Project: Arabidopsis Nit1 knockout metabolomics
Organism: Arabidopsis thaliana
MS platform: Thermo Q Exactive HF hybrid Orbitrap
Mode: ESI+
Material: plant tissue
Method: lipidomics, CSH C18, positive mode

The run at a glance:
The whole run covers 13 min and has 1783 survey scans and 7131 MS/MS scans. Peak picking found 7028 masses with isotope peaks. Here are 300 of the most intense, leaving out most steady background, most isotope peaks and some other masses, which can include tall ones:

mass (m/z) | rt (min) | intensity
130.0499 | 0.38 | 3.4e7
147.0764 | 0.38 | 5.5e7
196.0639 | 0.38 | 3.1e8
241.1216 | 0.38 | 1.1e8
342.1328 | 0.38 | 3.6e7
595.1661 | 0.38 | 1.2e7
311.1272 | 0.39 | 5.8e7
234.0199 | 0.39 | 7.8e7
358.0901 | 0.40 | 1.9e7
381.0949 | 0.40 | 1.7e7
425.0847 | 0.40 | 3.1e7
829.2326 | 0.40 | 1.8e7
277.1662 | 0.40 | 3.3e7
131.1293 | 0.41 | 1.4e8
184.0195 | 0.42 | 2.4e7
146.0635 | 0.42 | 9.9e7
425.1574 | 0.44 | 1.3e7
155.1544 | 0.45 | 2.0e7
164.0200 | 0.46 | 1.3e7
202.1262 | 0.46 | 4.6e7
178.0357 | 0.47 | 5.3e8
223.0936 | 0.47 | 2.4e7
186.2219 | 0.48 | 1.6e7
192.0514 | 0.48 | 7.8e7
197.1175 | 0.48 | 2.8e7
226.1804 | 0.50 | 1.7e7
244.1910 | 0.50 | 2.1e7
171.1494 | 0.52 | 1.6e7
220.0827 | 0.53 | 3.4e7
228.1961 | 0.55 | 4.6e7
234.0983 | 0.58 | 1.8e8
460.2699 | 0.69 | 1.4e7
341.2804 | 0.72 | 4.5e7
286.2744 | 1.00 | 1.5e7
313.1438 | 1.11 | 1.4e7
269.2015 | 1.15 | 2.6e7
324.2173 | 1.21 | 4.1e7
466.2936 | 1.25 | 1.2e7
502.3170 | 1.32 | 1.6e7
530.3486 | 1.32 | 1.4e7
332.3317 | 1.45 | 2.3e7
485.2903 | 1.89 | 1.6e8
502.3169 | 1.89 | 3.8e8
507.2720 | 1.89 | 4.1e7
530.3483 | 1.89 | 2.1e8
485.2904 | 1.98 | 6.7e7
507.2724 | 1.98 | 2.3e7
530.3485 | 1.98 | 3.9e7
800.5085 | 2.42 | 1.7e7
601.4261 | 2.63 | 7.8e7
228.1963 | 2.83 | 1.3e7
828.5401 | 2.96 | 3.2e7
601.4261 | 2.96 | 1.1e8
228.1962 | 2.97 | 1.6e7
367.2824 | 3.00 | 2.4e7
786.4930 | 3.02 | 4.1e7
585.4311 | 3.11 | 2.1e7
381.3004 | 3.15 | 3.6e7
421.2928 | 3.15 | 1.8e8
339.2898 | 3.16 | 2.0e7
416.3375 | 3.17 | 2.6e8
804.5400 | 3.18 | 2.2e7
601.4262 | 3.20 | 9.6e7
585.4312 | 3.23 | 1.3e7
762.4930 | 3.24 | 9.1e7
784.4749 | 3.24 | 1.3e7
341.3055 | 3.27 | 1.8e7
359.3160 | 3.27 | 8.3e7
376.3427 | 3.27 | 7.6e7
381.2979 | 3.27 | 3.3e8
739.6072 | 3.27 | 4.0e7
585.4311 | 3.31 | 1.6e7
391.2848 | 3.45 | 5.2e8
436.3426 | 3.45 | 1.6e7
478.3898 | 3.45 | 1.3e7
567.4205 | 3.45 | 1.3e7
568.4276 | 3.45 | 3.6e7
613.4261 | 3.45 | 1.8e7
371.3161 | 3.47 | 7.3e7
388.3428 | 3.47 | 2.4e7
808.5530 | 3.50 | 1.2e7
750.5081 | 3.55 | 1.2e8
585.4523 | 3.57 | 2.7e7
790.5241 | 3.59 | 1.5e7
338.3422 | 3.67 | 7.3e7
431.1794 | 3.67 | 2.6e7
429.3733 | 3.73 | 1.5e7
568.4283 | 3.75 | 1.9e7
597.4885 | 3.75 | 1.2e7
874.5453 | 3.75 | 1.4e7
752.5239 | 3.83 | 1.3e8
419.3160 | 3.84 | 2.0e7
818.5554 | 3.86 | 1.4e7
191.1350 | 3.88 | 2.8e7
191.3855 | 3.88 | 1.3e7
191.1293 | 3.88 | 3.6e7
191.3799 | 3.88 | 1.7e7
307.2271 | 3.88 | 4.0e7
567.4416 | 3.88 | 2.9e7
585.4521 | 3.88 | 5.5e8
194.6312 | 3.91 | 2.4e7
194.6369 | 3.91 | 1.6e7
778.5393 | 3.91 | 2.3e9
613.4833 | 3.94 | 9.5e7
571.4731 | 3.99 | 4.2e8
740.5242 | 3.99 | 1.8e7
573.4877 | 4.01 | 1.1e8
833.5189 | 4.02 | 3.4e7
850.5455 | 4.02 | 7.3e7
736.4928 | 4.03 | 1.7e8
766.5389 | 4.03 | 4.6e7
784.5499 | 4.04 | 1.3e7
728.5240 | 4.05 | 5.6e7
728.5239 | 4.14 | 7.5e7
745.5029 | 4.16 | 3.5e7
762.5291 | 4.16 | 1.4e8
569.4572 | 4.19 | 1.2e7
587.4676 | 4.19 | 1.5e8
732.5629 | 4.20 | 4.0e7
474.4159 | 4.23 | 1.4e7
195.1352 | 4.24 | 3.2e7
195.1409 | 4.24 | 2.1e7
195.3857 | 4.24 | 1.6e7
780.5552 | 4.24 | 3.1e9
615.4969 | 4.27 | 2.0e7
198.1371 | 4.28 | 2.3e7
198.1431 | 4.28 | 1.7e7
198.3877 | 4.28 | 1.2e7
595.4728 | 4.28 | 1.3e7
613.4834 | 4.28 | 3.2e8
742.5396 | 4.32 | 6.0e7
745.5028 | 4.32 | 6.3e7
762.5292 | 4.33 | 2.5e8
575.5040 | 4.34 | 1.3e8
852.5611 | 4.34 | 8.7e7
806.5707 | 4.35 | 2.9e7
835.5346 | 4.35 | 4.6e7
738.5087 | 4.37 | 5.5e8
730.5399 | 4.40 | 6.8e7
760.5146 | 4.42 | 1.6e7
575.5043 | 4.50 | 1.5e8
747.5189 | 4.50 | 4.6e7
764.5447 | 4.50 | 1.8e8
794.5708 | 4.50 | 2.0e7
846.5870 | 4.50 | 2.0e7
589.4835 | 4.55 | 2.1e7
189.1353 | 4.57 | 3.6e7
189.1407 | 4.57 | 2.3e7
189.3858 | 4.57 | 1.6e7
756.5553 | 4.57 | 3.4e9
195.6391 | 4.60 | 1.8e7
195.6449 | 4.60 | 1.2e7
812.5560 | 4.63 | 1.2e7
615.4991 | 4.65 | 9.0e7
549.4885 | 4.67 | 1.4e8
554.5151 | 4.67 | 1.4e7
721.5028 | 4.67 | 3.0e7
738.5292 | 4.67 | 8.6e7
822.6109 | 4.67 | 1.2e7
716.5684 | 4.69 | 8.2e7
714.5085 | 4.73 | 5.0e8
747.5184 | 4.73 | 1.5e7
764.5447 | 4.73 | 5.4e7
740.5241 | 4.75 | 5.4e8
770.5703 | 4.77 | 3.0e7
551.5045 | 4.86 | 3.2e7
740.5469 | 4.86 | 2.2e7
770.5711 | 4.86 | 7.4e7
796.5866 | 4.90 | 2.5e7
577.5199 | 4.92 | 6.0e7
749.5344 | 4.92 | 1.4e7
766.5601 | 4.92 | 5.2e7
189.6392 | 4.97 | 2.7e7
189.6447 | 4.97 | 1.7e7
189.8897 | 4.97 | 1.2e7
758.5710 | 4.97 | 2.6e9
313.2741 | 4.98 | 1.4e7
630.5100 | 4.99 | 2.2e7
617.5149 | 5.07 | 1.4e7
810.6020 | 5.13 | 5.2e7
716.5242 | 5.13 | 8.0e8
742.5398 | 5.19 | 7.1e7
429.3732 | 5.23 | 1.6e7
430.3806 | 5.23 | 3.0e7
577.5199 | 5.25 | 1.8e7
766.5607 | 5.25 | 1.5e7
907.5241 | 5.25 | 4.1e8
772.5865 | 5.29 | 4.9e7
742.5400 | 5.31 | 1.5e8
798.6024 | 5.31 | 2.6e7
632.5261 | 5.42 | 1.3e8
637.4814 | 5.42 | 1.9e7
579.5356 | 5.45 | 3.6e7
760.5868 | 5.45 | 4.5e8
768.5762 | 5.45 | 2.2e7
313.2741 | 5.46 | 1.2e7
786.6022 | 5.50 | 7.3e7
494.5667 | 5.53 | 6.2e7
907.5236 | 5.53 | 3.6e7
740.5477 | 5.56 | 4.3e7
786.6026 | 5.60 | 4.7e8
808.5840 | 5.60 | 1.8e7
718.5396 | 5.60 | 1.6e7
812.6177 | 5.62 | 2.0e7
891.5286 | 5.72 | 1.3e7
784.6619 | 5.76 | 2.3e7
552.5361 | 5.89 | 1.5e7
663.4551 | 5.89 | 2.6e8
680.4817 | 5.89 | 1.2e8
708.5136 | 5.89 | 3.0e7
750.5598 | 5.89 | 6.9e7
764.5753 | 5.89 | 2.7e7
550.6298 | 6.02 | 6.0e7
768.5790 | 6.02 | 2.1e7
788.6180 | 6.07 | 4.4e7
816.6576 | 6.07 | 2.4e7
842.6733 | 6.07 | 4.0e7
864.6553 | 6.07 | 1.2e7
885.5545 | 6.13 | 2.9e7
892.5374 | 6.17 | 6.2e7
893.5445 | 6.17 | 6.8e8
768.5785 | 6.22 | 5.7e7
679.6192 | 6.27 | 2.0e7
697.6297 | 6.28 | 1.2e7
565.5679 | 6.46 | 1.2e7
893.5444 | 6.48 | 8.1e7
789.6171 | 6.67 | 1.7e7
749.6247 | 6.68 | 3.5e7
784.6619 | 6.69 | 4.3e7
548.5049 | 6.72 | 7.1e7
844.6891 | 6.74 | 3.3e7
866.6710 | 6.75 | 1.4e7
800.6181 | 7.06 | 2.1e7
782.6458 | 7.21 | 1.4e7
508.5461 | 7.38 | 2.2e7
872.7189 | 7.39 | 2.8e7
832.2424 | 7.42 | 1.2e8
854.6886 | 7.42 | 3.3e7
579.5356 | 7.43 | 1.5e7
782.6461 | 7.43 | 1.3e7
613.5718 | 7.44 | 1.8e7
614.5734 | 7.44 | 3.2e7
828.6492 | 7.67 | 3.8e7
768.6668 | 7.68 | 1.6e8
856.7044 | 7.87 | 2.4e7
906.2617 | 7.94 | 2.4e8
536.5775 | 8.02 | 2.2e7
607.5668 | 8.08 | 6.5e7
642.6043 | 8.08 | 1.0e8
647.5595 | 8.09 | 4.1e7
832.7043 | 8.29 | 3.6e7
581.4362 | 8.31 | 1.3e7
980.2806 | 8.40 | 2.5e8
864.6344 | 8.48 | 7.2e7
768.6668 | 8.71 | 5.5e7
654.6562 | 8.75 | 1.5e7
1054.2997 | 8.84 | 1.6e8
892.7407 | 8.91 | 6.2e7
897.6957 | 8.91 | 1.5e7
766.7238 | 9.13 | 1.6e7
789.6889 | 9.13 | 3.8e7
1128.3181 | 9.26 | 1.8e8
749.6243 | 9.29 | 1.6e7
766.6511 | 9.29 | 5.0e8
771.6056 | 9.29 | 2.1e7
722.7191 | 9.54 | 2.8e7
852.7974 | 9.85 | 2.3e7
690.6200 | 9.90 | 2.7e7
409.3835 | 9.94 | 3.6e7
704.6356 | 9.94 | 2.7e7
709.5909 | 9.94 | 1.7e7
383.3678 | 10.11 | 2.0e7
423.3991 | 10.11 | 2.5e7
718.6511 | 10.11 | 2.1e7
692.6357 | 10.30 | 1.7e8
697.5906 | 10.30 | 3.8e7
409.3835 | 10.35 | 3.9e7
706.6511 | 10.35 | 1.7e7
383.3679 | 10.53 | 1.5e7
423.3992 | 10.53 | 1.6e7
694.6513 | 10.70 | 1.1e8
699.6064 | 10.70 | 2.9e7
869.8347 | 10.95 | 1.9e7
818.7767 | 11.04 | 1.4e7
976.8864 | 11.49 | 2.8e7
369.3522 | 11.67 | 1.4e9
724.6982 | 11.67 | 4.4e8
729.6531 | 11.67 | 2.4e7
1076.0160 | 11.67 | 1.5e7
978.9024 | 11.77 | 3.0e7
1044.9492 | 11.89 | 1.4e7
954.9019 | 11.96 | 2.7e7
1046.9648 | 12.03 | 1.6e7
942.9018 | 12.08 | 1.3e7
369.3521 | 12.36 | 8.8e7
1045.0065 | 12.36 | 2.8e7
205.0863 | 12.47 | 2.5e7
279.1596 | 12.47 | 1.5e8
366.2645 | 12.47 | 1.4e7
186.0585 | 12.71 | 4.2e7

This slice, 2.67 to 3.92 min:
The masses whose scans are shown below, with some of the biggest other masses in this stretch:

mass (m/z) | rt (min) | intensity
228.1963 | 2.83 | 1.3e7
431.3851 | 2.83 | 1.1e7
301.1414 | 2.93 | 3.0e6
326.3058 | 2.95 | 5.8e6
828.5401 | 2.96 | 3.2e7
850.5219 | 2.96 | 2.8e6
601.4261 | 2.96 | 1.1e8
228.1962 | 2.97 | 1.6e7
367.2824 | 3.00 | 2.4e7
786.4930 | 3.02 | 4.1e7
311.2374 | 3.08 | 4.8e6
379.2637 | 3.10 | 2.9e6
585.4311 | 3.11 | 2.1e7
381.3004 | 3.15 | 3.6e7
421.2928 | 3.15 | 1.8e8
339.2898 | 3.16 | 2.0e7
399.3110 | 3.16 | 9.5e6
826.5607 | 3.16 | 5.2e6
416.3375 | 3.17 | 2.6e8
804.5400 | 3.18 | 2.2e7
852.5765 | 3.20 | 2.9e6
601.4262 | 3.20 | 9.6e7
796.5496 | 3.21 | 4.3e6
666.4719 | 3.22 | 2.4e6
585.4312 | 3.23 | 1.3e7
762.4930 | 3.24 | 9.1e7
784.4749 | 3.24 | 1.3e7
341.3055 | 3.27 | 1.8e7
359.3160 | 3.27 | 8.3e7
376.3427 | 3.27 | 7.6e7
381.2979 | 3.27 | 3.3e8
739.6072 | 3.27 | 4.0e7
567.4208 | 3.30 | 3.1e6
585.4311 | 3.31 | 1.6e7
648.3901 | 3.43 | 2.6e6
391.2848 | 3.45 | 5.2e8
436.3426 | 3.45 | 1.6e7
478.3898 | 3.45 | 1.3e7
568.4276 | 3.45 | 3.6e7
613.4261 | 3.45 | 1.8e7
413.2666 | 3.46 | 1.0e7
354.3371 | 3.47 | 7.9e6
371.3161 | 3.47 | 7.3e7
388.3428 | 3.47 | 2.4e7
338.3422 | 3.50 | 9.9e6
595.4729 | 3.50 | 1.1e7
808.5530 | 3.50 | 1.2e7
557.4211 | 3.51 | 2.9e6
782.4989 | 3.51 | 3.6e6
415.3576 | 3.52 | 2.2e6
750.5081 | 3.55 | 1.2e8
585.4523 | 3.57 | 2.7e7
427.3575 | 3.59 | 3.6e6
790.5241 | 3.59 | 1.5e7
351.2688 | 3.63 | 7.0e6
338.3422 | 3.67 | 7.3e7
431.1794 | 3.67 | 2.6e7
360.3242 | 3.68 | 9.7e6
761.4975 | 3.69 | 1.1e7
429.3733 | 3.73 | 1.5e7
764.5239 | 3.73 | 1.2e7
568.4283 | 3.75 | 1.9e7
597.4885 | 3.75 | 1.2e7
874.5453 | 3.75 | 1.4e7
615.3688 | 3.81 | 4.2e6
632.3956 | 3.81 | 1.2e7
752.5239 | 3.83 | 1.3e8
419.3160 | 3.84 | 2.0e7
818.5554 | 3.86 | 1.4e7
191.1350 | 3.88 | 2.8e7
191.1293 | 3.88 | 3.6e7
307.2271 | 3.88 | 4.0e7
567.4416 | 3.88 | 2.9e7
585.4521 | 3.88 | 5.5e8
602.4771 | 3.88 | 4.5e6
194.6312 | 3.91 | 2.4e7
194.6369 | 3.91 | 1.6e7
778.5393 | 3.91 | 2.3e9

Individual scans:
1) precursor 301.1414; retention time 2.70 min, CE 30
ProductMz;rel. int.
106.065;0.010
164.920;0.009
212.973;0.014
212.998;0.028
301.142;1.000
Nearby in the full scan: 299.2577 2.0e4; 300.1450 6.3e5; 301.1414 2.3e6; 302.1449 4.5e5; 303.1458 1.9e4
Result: Ion formula C16H22NaO4+; adduct and structure open. This ion alone may not settle the call.

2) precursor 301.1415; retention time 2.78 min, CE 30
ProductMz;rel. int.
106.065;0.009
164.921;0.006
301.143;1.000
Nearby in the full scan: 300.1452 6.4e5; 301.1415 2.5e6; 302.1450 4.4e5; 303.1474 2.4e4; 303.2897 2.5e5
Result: Ion formula C16H22NaO4+; adduct and structure open. This ion alone may not settle the call.

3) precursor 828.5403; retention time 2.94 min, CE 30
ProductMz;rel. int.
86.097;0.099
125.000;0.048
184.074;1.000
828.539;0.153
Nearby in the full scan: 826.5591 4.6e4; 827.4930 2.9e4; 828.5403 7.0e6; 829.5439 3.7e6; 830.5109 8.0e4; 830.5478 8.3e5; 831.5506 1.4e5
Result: Likely the lipid PC 36:5;O3 (C44H78NO11P, [M+H]+).
Assigned peaks: 828.539 C44H79NO11P+ (precursor) | 184.074 C5H15NO4P+ | 125.000 C2H6O4P+ | 86.097 C5H12N+

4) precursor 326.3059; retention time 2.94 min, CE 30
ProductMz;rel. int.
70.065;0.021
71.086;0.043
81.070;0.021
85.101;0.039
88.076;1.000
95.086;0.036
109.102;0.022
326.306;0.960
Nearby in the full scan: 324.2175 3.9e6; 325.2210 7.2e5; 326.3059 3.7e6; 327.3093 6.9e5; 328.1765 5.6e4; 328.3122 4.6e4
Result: Ion formula C20H40NO2+; adduct and structure open.
Assigned peaks: 326.306 C20H40NO2+ (precursor) | 88.076 C4H10NO+ | 71.086 C5H11+
Chance of each structure for C20H39NO2 [M+H]+: 1-morpholin-4-ylhexadecan-1-one, CCCCCCCCCCCCCCCC(=O)N1CCOCC1: 0.11 | other: 0.89

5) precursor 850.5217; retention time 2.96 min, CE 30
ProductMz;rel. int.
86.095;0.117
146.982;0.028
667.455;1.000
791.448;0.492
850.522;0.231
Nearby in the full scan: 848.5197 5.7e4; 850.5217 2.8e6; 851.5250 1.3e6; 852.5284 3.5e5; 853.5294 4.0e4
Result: Appears at about the same time as scan 3, and together they fit one molecule, C44H78NO11P, as [M+H]+ there and [M+Na]+ here. That would make the ion C44H78NNaO11P+.
Assigned peaks: 850.522 C44H78NNaO11P+ (precursor) | 791.448 C41H69NaO11P+
Chance of each structure for C44H78NO11P [M+Na]+: CCCCCC=CCC1C(=CC2OC2CCCC(=O)OC(COC(=O)CCCCCCCCCCCCCCC)COP(=O)([O-])OCC[N+](C)(C)C)C(=O)CC1O: 0.25 | CCCCCC=CCC=CCCCCCCCC(=O)OCC(COP(=O)([O-])OCC[N+](C)(C)C)OC(=O)CC=CCC1C(O)CC(O)C1C=CC(O)CCCCC: 0.07 | CCCCCC=CCC=CCCCCCCCC(=O)OC(COC(=O)CC=CCC1C(O)CC(O)C1C=CC(O)CCCCC)COP(=O)([O-])OCC[N+](C)(C)C: 0.06 | other: 0.62

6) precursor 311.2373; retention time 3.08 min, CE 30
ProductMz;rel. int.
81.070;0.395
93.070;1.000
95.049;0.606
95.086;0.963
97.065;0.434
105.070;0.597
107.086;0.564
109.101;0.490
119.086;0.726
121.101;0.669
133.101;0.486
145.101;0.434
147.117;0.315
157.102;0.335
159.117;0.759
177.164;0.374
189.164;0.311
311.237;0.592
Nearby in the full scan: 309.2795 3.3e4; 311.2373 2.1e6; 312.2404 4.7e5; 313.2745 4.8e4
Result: Ion formula C22H31O+; adduct and structure open.
Assigned peaks: 311.237 C22H31O+ (precursor) | 189.164 C14H21+ | 177.164 C13H21+ | 159.117 C12H15+ | 157.102 C12H13+ | 147.117 C11H15+ | 145.101 C11H13+ | 133.101 C10H13+ | 121.101 C9H13+ | 119.086 C9H11+ | 109.101 C8H13+ | 107.086 C8H11+ | 105.070 C8H9+ | 97.065 C6H9O+ | 95.086 C7H11+ | 95.049 C6H7O+ | 93.070 C7H9+ | 81.070 C6H9+

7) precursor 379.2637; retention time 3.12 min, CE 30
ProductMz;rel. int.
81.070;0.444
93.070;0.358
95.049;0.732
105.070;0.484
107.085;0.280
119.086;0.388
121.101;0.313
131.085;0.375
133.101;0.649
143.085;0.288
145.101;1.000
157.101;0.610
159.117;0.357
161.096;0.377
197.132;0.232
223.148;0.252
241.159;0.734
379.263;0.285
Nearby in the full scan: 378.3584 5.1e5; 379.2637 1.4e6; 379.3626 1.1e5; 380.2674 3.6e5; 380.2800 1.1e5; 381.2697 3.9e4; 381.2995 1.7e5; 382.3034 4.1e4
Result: Ion formula C26H35O2+; adduct and structure open.
Assigned peaks: 379.263 C26H35O2+ (precursor) | 241.159 C17H21O+ | 223.148 C17H19+ | 197.132 C15H17+ | 161.096 C11H13O+ | 159.117 C12H15+ | 157.101 C12H13+ | 145.101 C11H13+ | 143.085 C11H11+ | 133.101 C10H13+ | 131.085 C10H11+ | 121.101 C9H13+ | 119.086 C9H11+ | 107.085 C8H11+ | 105.070 C8H9+ | 95.049 C6H7O+ | 93.070 C7H9+ | 81.070 C6H9+

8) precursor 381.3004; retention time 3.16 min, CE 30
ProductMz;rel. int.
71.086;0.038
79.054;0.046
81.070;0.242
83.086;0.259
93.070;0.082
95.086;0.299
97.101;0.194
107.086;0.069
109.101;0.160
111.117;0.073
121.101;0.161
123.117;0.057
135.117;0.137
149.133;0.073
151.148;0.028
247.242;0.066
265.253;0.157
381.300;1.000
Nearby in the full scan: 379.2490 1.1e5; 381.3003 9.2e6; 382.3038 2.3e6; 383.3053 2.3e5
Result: Ion formula C23H41O4+; adduct and structure open. Likely class: Glycerolipids.
Assigned peaks: 381.300 C23H41O4+ (precursor) | 265.253 C18H33O+ | 247.242 C18H31+ | 151.148 C11H19+ | 149.133 C11H17+ | 135.117 C10H15+ | 123.117 C9H15+ | 121.101 C9H13+ | 111.117 C8H15+ | 109.101 C8H13+ | 107.086 C8H11+ | 97.101 C7H13+ | 95.086 C7H11+ | 93.070 C7H9+ | 83.086 C6H11+ | 81.070 C6H9+ | 79.054 C6H7+ | 71.086 C5H11+

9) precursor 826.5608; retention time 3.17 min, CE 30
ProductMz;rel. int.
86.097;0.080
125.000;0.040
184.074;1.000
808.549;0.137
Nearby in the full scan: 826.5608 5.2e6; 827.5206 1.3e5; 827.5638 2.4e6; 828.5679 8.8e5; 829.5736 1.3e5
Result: Ion formula C45H81NO10P+; adduct and structure open.
Assigned peaks: 808.549 C45H79NO9P+ | 184.074 C5H15NO4P+ | 125.000 C2H6O4P+ | 86.097 C5H12N+
Chance of each structure for C45H80NO10P [M+H]+: CCCCCCCCCCCCCCCCC(=O)OC(COC(=O)CCCC=CCC1C=CC(=O)C1C=CC(O)CCCCC)COP(=O)([O-])OCC[N+](C)(C)C: 0.11 | CCCCCCCCCCCCCCCCC(=O)OCC(COP(=O)([O-])OCC[N+](C)(C)C)OC(=O)CCCC=CCC1C=CC(=O)C1C=CC(O)CCCCC: 0.07 | other: 0.82

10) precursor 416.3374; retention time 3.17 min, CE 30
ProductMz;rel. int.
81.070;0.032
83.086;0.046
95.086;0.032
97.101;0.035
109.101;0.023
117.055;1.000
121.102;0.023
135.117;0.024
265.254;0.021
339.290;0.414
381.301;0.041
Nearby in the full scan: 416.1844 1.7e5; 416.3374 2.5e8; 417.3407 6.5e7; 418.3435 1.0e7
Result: Ion formula C23H46NO5+; adduct and structure open.
Assigned peaks: 381.301 C23H41O4+ | 339.290 C21H39O3+ | 117.055 C5H9O3+ | 83.086 C6H11+

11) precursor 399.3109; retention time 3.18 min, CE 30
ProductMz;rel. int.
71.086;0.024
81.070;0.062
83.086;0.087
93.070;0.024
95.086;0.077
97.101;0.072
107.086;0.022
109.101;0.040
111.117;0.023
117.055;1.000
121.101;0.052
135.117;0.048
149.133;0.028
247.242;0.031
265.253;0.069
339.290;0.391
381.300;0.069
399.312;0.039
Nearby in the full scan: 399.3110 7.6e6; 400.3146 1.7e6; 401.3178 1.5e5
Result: Appears at about the same time as scan 10, and together they fit one molecule, C23H42O5, as [M+NH4]+ there and [M+H]+ here. The ion is then C23H43O5+.
Assigned peaks: 399.312 C23H43O5+ (precursor) | 381.300 C23H41O4+ | 339.290 C21H39O3+ | 265.253 C18H33O+ | 135.117 C10H15+ | 121.101 C9H13+ | 117.055 C5H9O3+ | 97.101 C7H13+ | 95.086 C7H11+ | 83.086 C6H11+ | 81.070 C6H9+

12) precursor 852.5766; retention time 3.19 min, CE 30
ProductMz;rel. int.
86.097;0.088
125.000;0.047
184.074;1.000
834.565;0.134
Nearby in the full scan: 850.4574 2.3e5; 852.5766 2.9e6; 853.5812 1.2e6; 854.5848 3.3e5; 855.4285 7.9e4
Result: Ion formula C47H83NO10P+; adduct and structure open. Likely class: Glycerophospholipids.
Assigned peaks: 834.565 C47H81NO9P+ | 184.074 C5H15NO4P+ | 125.000 C2H6O4P+ | 86.097 C5H12N+

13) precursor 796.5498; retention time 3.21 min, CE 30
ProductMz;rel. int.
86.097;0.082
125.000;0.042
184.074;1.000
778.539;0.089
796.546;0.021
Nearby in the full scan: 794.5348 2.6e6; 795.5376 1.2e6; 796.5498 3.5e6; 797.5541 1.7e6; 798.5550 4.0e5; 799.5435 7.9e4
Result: C44H79NO9P+; most likely C44H78NO9P as [M+H]+. No structure assigned.
Assigned peaks: 796.546 C44H79NO9P+ (precursor) | 778.539 C44H77NO8P+ | 184.074 C5H15NO4P+ | 125.000 C2H6O4P+ | 86.097 C5H12N+

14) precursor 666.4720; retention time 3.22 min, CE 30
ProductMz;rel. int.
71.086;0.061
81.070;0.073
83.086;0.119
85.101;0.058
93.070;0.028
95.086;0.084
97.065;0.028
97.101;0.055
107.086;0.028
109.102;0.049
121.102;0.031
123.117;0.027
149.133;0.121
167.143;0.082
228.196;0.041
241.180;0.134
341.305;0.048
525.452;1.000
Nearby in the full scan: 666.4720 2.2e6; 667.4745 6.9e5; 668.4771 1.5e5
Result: Ion formula C34H69NO9P+; adduct and structure open. Likely class: Glycerophospholipids.
Assigned peaks: 525.452 C32H61O5+ | 341.305 C21H41O3+ | 241.180 C14H25O3+ | 228.196 C13H26NO2+ | 167.143 C11H19O+ | 149.133 C11H17+ | 109.102 C8H13+ | 97.101 C7H13+ | 95.086 C7H11+ | 85.101 C6H13+ | 83.086 C6H11+ | 81.070 C6H9+ | 71.086 C5H11+

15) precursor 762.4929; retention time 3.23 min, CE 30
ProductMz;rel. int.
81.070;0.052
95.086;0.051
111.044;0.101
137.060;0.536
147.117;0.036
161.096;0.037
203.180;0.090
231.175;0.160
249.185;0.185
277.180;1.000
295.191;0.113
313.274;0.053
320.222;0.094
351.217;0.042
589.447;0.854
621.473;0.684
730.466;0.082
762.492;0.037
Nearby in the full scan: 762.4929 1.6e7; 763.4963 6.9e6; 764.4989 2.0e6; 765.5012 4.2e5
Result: Ion formula C39H73NO11P+; adduct and structure open. Likely class: Glycerophospholipids. This ion alone may not settle the call.
Assigned peaks: 762.492 C39H73NO11P+ (precursor) | 730.466 C38H69NO10P+ | 621.473 C37H65O7+ | 589.447 C36H61O6+ | 351.217 C20H31O5+ | 320.222 C19H30NO3+ | 313.274 C19H37O3+ | 295.191 C17H27O4+ | 277.180 C17H25O3+ | 249.185 C16H25O2+ | 231.175 C16H23O+ | 203.180 C15H23+ | 137.060 C8H9O2+ | 111.044 C6H7O2+ | 95.086 C7H11+ | 81.070 C6H9+

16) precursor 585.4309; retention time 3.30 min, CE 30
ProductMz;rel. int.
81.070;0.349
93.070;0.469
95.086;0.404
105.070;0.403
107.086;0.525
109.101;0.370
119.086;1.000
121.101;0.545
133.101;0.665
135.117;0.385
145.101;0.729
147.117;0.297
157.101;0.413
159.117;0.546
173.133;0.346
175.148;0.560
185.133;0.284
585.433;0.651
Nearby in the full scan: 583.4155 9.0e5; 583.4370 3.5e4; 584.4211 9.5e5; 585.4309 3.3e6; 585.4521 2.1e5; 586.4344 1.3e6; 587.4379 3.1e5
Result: C40H56O3, [M+H]+: Antheraxanthin or an isomer (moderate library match). CC(C=CC=C(C)C=CC1=C(C)CC(O)CC1(C)C)=CC=CC=C(C)C=CC=C(C)C=CC12OC1(C)CC(O)CC2(C)C.
Assigned peaks: 585.433 C40H57O3+ (precursor) | 185.133 C14H17+ | 175.148 C13H19+ | 173.133 C13H17+ | 159.117 C12H15+ | 157.101 C12H13+ | 147.117 C11H15+ | 145.101 C11H13+ | 135.117 C10H15+ | 133.101 C10H13+ | 121.101 C9H13+ | 119.086 C9H11+ | 109.101 C8H13+ | 107.086 C8H11+ | 105.070 C8H9+ | 95.086 C7H11+ | 93.070 C7H9+

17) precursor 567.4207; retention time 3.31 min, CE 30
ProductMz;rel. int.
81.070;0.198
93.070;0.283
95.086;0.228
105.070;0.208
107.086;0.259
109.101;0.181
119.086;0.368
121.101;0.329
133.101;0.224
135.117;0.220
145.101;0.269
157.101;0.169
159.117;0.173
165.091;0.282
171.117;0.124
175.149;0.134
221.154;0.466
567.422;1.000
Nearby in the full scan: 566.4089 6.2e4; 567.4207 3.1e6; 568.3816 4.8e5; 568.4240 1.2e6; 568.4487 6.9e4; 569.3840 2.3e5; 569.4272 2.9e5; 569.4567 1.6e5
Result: Comes out with scan 16, and the two masses fit one molecule, C40H56O3, as [M+H]+ there and [M+H-H2O]+ here. So this ion is probably C40H55O2+.
Assigned peaks: 567.422 C40H55O2+ (precursor) | 221.154 C14H21O2+ | 175.149 C13H19+ | 171.117 C13H15+ | 165.091 C10H13O2+ | 159.117 C12H15+ | 157.101 C12H13+ | 145.101 C11H13+ | 135.117 C10H15+ | 133.101 C10H13+ | 121.101 C9H13+ | 119.086 C9H11+ | 109.101 C8H13+ | 107.086 C8H11+ | 105.070 C8H9+ | 95.086 C7H11+ | 93.070 C7H9+ | 81.070 C6H9+
Chance of each structure for C40H54O2 [M+H]+: Diatoxanthin, CC(C#CC1=C(C)CC(O)CC1(C)C)=CC=CC(C)=CC=CC=C(C)C=CC=C(C)C=CC1=C(C)CC(O)CC1(C)C: 0.07 | CC(C#CC1=C(C)CCCC1(C)C)=CC=CC(C)=CC=CC=C(C)C=CC=C(C)C=CC12OC(CC1(C)C)CC2(C)O (in silico): 0.03 | other: 0.90

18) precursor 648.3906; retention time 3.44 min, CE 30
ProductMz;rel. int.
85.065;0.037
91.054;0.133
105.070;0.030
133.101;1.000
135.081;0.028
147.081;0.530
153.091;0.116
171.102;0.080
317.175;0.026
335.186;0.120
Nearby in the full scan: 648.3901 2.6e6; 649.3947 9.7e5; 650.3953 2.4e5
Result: Tentative composition C39H54NO7+.
Assigned peaks: 335.186 C19H27O5+ | 171.102 C9H15O3+ | 153.091 C9H13O2+ | 147.081 C10H11O+ | 133.101 C10H13+ | 91.054 C7H7+

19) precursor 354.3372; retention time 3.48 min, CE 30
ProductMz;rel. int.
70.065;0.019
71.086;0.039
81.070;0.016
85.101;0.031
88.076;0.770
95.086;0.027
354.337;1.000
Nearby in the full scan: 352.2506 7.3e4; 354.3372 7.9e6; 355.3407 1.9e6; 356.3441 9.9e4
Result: C22H44NO2+; most likely C22H43NO2 as [M+H]+. No structure assigned.
Assigned peaks: 354.337 C22H44NO2+ (precursor) | 88.076 C4H10NO+ | 85.101 C6H13+ | 71.086 C5H11+
Chance of each structure for C22H43NO2 [M+H]+: 1-morpholin-4-yloctadecan-1-one, CCCCCCCCCCCCCCCCCC(=O)N1CCOCC1: 0.27 | other: 0.73

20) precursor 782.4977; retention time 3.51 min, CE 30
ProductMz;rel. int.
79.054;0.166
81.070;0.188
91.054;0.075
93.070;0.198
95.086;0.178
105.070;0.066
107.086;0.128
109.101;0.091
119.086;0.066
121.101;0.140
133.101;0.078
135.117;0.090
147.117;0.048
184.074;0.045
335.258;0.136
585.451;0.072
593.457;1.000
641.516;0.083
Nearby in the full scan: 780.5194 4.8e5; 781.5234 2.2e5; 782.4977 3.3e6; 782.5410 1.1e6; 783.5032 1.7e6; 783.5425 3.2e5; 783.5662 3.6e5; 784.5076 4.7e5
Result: phosphatidylglycerol (or its isomer BMP); PG 36:7; C42H69O10P; [M+NH4]+.
Assigned peaks: 641.516 C41H69O5+ | 593.457 C39H61O4+ | 335.258 C21H35O3+ | 147.117 C11H15+ | 135.117 C10H15+ | 133.101 C10H13+ | 121.101 C9H13+ | 119.086 C9H11+ | 109.101 C8H13+ | 107.086 C8H11+ | 105.070 C8H9+ | 95.086 C7H11+ | 93.070 C7H9+ | 91.054 C7H7+ | 81.070 C6H9+ | 79.054 C6H7+

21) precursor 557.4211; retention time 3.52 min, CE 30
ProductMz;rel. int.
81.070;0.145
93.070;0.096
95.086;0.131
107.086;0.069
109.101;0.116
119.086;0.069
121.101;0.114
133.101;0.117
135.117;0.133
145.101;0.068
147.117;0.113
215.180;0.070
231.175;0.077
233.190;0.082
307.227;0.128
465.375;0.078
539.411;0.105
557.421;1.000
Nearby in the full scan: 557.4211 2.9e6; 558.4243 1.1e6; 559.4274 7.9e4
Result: Ion formula C35H57O5+; adduct and structure open.
Assigned peaks: 557.421 C35H57O5+ (precursor) | 539.411 C35H55O4+ | 465.375 C32H49O2+ | 307.227 C19H31O3+ | 233.190 C16H25O+ | 231.175 C16H23O+ | 215.180 C16H23+ | 147.117 C11H15+ | 145.101 C11H13+ | 135.117 C10H15+ | 133.101 C10H13+ | 121.101 C9H13+ | 119.086 C9H11+ | 109.101 C8H13+ | 107.086 C8H11+ | 95.086 C7H11+ | 93.070 C7H9+ | 81.070 C6H9+

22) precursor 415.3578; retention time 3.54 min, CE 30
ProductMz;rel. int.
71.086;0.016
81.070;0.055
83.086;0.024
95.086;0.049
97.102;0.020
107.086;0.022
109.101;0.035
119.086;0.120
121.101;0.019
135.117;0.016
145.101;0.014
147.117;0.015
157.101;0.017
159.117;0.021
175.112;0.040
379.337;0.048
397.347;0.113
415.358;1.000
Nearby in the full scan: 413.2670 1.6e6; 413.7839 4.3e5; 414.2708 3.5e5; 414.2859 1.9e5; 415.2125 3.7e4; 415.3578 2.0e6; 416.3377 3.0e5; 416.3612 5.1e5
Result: C28H47O2+; most likely C28H46O2 as [M+H]+. No structure assigned.
Assigned peaks: 415.358 C28H47O2+ (precursor) | 397.347 C28H45O+ | 379.337 C28H43+ | 175.112 C12H15O+ | 159.117 C12H15+ | 157.101 C12H13+ | 147.117 C11H15+ | 145.101 C11H13+ | 135.117 C10H15+ | 121.101 C9H13+ | 119.086 C9H11+ | 109.101 C8H13+ | 107.086 C8H11+ | 97.102 C7H13+ | 95.086 C7H11+ | 83.086 C6H11+ | 81.070 C6H9+ | 71.086 C5H11+
Chance of each structure for C28H46O2 [M+H]+: 7-Ketocampesterol, CC(C)C(C)CCC(C)C1CCC2C3C(=O)C=C4CC(O)CCC4(C)C3CCC12C: 0.12 | CC(C)C(C)CCC(C)C1CCC2C3C(C=O)=C4CC(O)CCC4(C)C3CCC12C: 0.10 | 5a-Campestan-3,6-dion, CC(C)C(C)CCC(C)C1CCC2C3CC(=O)C4CC(=O)CCC4(C)C3CCC12C: 0.04 | CCC(CCCC1CCC2C3C(=O)C=C4CC(O)CCC4(C)C3CCC12C)C(C)C: 0.04 | CC(CCCC(C)(C)C)C1CCC2C3C(=O)C=C4CC(O)CCC4(C)C3CCC12C: 0.03 | other: 0.67

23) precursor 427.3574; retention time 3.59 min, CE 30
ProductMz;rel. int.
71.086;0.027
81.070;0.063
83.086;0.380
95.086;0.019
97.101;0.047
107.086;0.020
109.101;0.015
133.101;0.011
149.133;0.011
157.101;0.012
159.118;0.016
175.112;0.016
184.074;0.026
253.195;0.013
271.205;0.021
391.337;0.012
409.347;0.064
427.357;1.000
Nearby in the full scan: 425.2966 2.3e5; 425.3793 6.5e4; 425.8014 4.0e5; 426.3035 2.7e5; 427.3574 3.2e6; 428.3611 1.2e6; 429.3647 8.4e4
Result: Ion formula C29H47O2+; adduct and structure open.
Assigned peaks: 427.357 C29H47O2+ (precursor) | 409.347 C29H45O+ | 175.112 C12H15O+ | 159.118 C12H15+ | 109.101 C8H13+ | 107.086 C8H11+ | 97.101 C7H13+ | 95.086 C7H11+ | 83.086 C6H11+ | 81.070 C6H9+ | 71.086 C5H11+

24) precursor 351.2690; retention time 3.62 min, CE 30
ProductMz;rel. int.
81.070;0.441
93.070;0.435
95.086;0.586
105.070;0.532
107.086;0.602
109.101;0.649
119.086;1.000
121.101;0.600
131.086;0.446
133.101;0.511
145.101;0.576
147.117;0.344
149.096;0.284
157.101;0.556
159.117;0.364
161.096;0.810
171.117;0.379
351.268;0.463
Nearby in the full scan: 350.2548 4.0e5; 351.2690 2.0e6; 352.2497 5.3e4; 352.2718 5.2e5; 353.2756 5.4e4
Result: Ion formula C25H35O+; adduct and structure open. Likely class: Prenol lipids.
Assigned peaks: 351.268 C25H35O+ (precursor) | 171.117 C13H15+ | 161.096 C11H13O+ | 159.117 C12H15+ | 157.101 C12H13+ | 149.096 C10H13O+ | 147.117 C11H15+ | 145.101 C11H13+ | 133.101 C10H13+ | 131.086 C10H11+ | 121.101 C9H13+ | 119.086 C9H11+ | 109.101 C8H13+ | 107.086 C8H11+ | 105.070 C8H9+ | 95.086 C7H11+ | 93.070 C7H9+ | 81.070 C6H9+

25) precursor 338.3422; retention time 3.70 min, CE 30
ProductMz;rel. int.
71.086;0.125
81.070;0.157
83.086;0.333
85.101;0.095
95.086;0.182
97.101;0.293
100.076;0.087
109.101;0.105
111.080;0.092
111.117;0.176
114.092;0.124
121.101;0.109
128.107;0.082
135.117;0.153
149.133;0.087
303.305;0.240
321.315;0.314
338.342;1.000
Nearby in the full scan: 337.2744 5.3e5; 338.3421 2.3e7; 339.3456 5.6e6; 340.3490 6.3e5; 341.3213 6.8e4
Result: C22H44NO+; most likely C22H43NO as [M+H]+. No structure assigned.
Assigned peaks: 338.342 C22H44NO+ (precursor) | 321.315 C22H41O+ | 303.305 C22H39+ | 149.133 C11H17+ | 135.117 C10H15+ | 128.107 C7H14NO+ | 121.101 C9H13+ | 114.092 C6H12NO+ | 111.117 C8H15+ | 111.080 C7H11O+ | 109.101 C8H13+ | 100.076 C5H10NO+ | 97.101 C7H13+ | 95.086 C7H11+ | 85.101 C6H13+ | 83.086 C6H11+ | 81.070 C6H9+ | 71.086 C5H11+

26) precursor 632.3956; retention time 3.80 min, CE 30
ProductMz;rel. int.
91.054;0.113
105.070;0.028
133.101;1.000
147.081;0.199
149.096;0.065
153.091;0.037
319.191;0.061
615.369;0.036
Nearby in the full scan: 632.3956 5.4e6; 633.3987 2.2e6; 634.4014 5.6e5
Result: Ranked ion formulas (unconfirmed): C39H54NO6+ 0.87. Assuming C39H54NO6+: assigned ions: 319.191 C19H27O4+, 149.096 C10H13O+, 147.081 C10H11O+, 133.101 C10H13+, 91.054 C7H7+.

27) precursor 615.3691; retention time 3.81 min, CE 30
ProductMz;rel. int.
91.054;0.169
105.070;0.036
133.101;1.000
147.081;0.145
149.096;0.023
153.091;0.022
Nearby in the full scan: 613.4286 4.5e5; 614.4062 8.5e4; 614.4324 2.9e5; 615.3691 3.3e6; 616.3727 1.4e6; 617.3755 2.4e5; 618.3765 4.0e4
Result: Ranked ion formulas (unconfirmed): C39H51O6+ 0.88. Top candidate: [M+H]+ of C39H50O6. Assuming C39H51O6+: fragment formulas: 147.081 C10H11O+, 133.101 C10H13+, 91.054 C7H7+.

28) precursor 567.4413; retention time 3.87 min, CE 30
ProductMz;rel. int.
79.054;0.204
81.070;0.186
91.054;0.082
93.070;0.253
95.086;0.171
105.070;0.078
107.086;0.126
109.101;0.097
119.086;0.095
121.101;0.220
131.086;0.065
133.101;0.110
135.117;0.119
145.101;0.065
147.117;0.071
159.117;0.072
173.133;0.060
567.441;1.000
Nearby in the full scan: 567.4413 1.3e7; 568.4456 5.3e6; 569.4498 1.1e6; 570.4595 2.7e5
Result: Ion formula C37H59O4+; adduct and structure open.
Assigned peaks: 567.441 C37H59O4+ (precursor) | 173.133 C13H17+ | 159.117 C12H15+ | 147.117 C11H15+ | 145.101 C11H13+ | 135.117 C10H15+ | 133.101 C10H13+ | 131.086 C10H11+ | 121.101 C9H13+ | 119.086 C9H11+ | 109.101 C8H13+ | 107.086 C8H11+ | 105.070 C8H9+ | 95.086 C7H11+ | 93.070 C7H9+ | 91.054 C7H7+ | 81.070 C6H9+ | 79.054 C6H7+

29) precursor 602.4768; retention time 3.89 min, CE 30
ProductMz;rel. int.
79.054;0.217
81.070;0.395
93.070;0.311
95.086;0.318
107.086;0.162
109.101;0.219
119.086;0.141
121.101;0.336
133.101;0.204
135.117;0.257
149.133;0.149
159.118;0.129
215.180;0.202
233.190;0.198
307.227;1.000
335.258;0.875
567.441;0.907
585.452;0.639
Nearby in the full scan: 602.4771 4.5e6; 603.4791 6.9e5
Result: DG 16:3_18:3, C37H60O5, [M+NH4]+; diacylglycerol by its class-specific fragments.
Assigned peaks: 585.452 C37H61O5+ | 567.441 C37H59O4+ | 335.258 C21H35O3+ | 307.227 C19H31O3+ | 233.190 C16H25O+ | 215.180 C16H23+ | 159.118 C12H15+ | 149.133 C11H17+ | 135.117 C10H15+ | 133.101 C10H13+ | 121.101 C9H13+ | 119.086 C9H11+ | 109.101 C8H13+ | 107.086 C8H11+ | 95.086 C7H11+ | 93.070 C7H9+ | 81.070 C6H9+ | 79.054 C6H7+

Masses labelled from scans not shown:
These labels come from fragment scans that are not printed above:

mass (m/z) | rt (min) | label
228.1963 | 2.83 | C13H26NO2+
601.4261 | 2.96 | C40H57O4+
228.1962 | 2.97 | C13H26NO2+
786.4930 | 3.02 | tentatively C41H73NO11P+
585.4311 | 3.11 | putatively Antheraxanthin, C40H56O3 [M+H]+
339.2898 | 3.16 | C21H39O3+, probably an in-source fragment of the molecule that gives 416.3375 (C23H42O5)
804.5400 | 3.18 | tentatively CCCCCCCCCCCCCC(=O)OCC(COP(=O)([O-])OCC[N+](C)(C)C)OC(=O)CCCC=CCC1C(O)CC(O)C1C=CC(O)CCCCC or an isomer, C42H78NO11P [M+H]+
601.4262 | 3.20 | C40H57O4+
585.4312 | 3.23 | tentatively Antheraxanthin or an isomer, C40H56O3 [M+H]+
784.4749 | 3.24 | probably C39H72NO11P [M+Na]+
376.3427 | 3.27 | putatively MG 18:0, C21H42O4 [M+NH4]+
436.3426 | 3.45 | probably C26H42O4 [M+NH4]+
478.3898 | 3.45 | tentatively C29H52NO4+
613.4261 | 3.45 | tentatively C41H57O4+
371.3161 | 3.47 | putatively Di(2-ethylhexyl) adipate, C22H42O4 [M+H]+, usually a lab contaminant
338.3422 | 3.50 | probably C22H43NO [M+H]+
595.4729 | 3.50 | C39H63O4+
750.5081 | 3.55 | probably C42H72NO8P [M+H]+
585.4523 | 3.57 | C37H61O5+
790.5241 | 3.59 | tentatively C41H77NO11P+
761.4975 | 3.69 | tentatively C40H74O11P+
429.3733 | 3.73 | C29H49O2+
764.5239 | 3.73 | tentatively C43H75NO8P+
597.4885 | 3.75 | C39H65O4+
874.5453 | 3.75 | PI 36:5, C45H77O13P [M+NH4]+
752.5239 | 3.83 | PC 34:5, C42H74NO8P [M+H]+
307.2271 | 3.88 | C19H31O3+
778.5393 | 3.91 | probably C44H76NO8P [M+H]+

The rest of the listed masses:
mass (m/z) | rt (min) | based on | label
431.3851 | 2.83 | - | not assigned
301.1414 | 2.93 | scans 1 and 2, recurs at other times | probably C16H22NaO4+ (perhaps background, or a peak's tail)
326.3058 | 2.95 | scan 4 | C20H40NO2+
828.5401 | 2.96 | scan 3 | likely PC 36:5;O3, C44H78NO11P [M+H]+
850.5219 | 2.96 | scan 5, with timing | probably [M+Na]+ of the molecule that gives 828.5401 (likely PC 36:5;O3)
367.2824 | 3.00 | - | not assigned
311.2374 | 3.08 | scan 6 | C22H31O+
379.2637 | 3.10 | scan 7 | C26H35O2+
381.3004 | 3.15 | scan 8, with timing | probably [M+H-H2O]+ of the molecule that gives 416.3375 (C23H42O5)
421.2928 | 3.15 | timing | probably [M+Na]+ of the molecule that gives 416.3375 (C23H42O5)
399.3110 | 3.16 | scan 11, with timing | probably [M+H]+ of the molecule that gives 416.3375 (C23H42O5)
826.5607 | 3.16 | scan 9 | C45H81NO10P+
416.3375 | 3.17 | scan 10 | C23H46NO5+, which with 399.3110, 421.2928, 381.3004 and 339.2898 fits [M+NH4]+ of C23H42O5
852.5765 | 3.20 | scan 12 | C47H83NO10P+
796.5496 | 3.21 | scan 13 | probably C44H78NO9P [M+H]+
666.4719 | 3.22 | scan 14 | C34H69NO9P+
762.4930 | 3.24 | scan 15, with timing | probably [M+H]+ of the molecule that gives 784.4749 (C39H72NO11P)
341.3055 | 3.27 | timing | probably [M+H-H2O]+ of the molecule that gives 376.3427 (putatively MG 18:0)
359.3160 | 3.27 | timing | probably [M+H]+ of the molecule that gives 376.3427 (putatively MG 18:0)
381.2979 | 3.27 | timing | probably [M+Na]+ of the molecule that gives 376.3427 (putatively MG 18:0)
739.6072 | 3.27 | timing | probably [2M+Na]+ of the molecule that gives 376.3427 (putatively MG 18:0)
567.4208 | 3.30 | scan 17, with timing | probably [M+H-H2O]+ of the molecule that gives 585.4311 (tentatively Antheraxanthin or an isomer)
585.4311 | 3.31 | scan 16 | tentatively Antheraxanthin or an isomer, C40H56O3 [M+H]+
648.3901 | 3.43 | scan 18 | tentatively C39H54NO7+
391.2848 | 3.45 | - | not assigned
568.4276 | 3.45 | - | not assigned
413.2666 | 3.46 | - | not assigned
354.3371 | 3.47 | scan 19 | probably C22H43NO2 [M+H]+
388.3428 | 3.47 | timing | probably [M+NH4]+ of the molecule that gives 371.3161 (putatively Di(2-ethylhexyl) adipate), usually a lab contaminant
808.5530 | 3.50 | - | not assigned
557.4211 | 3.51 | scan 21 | C35H57O5+
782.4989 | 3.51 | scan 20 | PG 36:7 or its isomer BMP, C42H69O10P [M+NH4]+
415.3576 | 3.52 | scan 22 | probably C28H46O2 [M+H]+
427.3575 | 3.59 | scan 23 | C29H47O2+
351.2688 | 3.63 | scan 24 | C25H35O+
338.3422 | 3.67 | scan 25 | probably C22H43NO [M+H]+
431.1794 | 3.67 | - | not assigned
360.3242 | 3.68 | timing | probably [M+Na]+ of the molecule that gives 338.3422 (C22H43NO)
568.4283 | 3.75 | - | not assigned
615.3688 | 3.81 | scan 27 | not assigned
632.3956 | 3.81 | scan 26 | not assigned
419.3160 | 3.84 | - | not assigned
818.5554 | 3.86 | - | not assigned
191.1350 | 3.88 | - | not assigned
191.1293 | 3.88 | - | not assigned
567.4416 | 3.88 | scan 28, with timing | probably [M+H-H2O]+ of the molecule that gives 602.4771 (DG 16:3_18:3)
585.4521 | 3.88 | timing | probably [M+H]+ of the molecule that gives 602.4771 (DG 16:3_18:3)
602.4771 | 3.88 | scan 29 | DG 16:3_18:3, C37H60O5 [M+NH4]+
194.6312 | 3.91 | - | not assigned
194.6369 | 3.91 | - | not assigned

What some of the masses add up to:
- At 2.96 min, 2 masses probably come from one molecule, likely PC 36:5;O3 (C44H78NO11P): 828.5401 [M+H]+ and 850.5219 [M+Na]+.
- At 3.17 min, 5 masses probably come from one molecule, C23H42O5: 416.3375 [M+NH4]+, 399.3110 [M+H]+, 421.2928 [M+Na]+, 381.3004 [M+H-H2O]+ and 339.2898 fragment.
- At 3.24 min, 2 masses probably come from one molecule, C39H72NO11P: 784.4749 [M+Na]+ and 762.4930 [M+H]+.
- At 3.27 min, 5 masses probably come from one molecule, putatively MG 18:0 (C21H42O4): 376.3427 [M+NH4]+, 359.3160 [M+H]+, 381.2979 [M+Na]+, 341.3055 [M+H-H2O]+ and 739.6072 [2M+Na]+.
- At 3.31 min, 2 masses probably come from one molecule, tentatively Antheraxanthin or an isomer (C40H56O3): 585.4311 [M+H]+ and 567.4208 [M+H-H2O]+.
- At 3.47 min, 2 masses probably come from one molecule, putatively Di(2-ethylhexyl) adipate (C22H42O4), usually a lab contaminant: 371.3161 [M+H]+ and 388.3428 [M+NH4]+.
- At 3.67 min, 2 masses probably come from one molecule, C22H43NO: 338.3422 [M+H]+ and 360.3242 [M+Na]+.
- At 3.88 min, 3 masses probably come from one molecule, DG 16:3_18:3 (C37H60O5): 602.4771 [M+NH4]+, 585.4521 [M+H]+ and 567.4416 [M+H-H2O]+.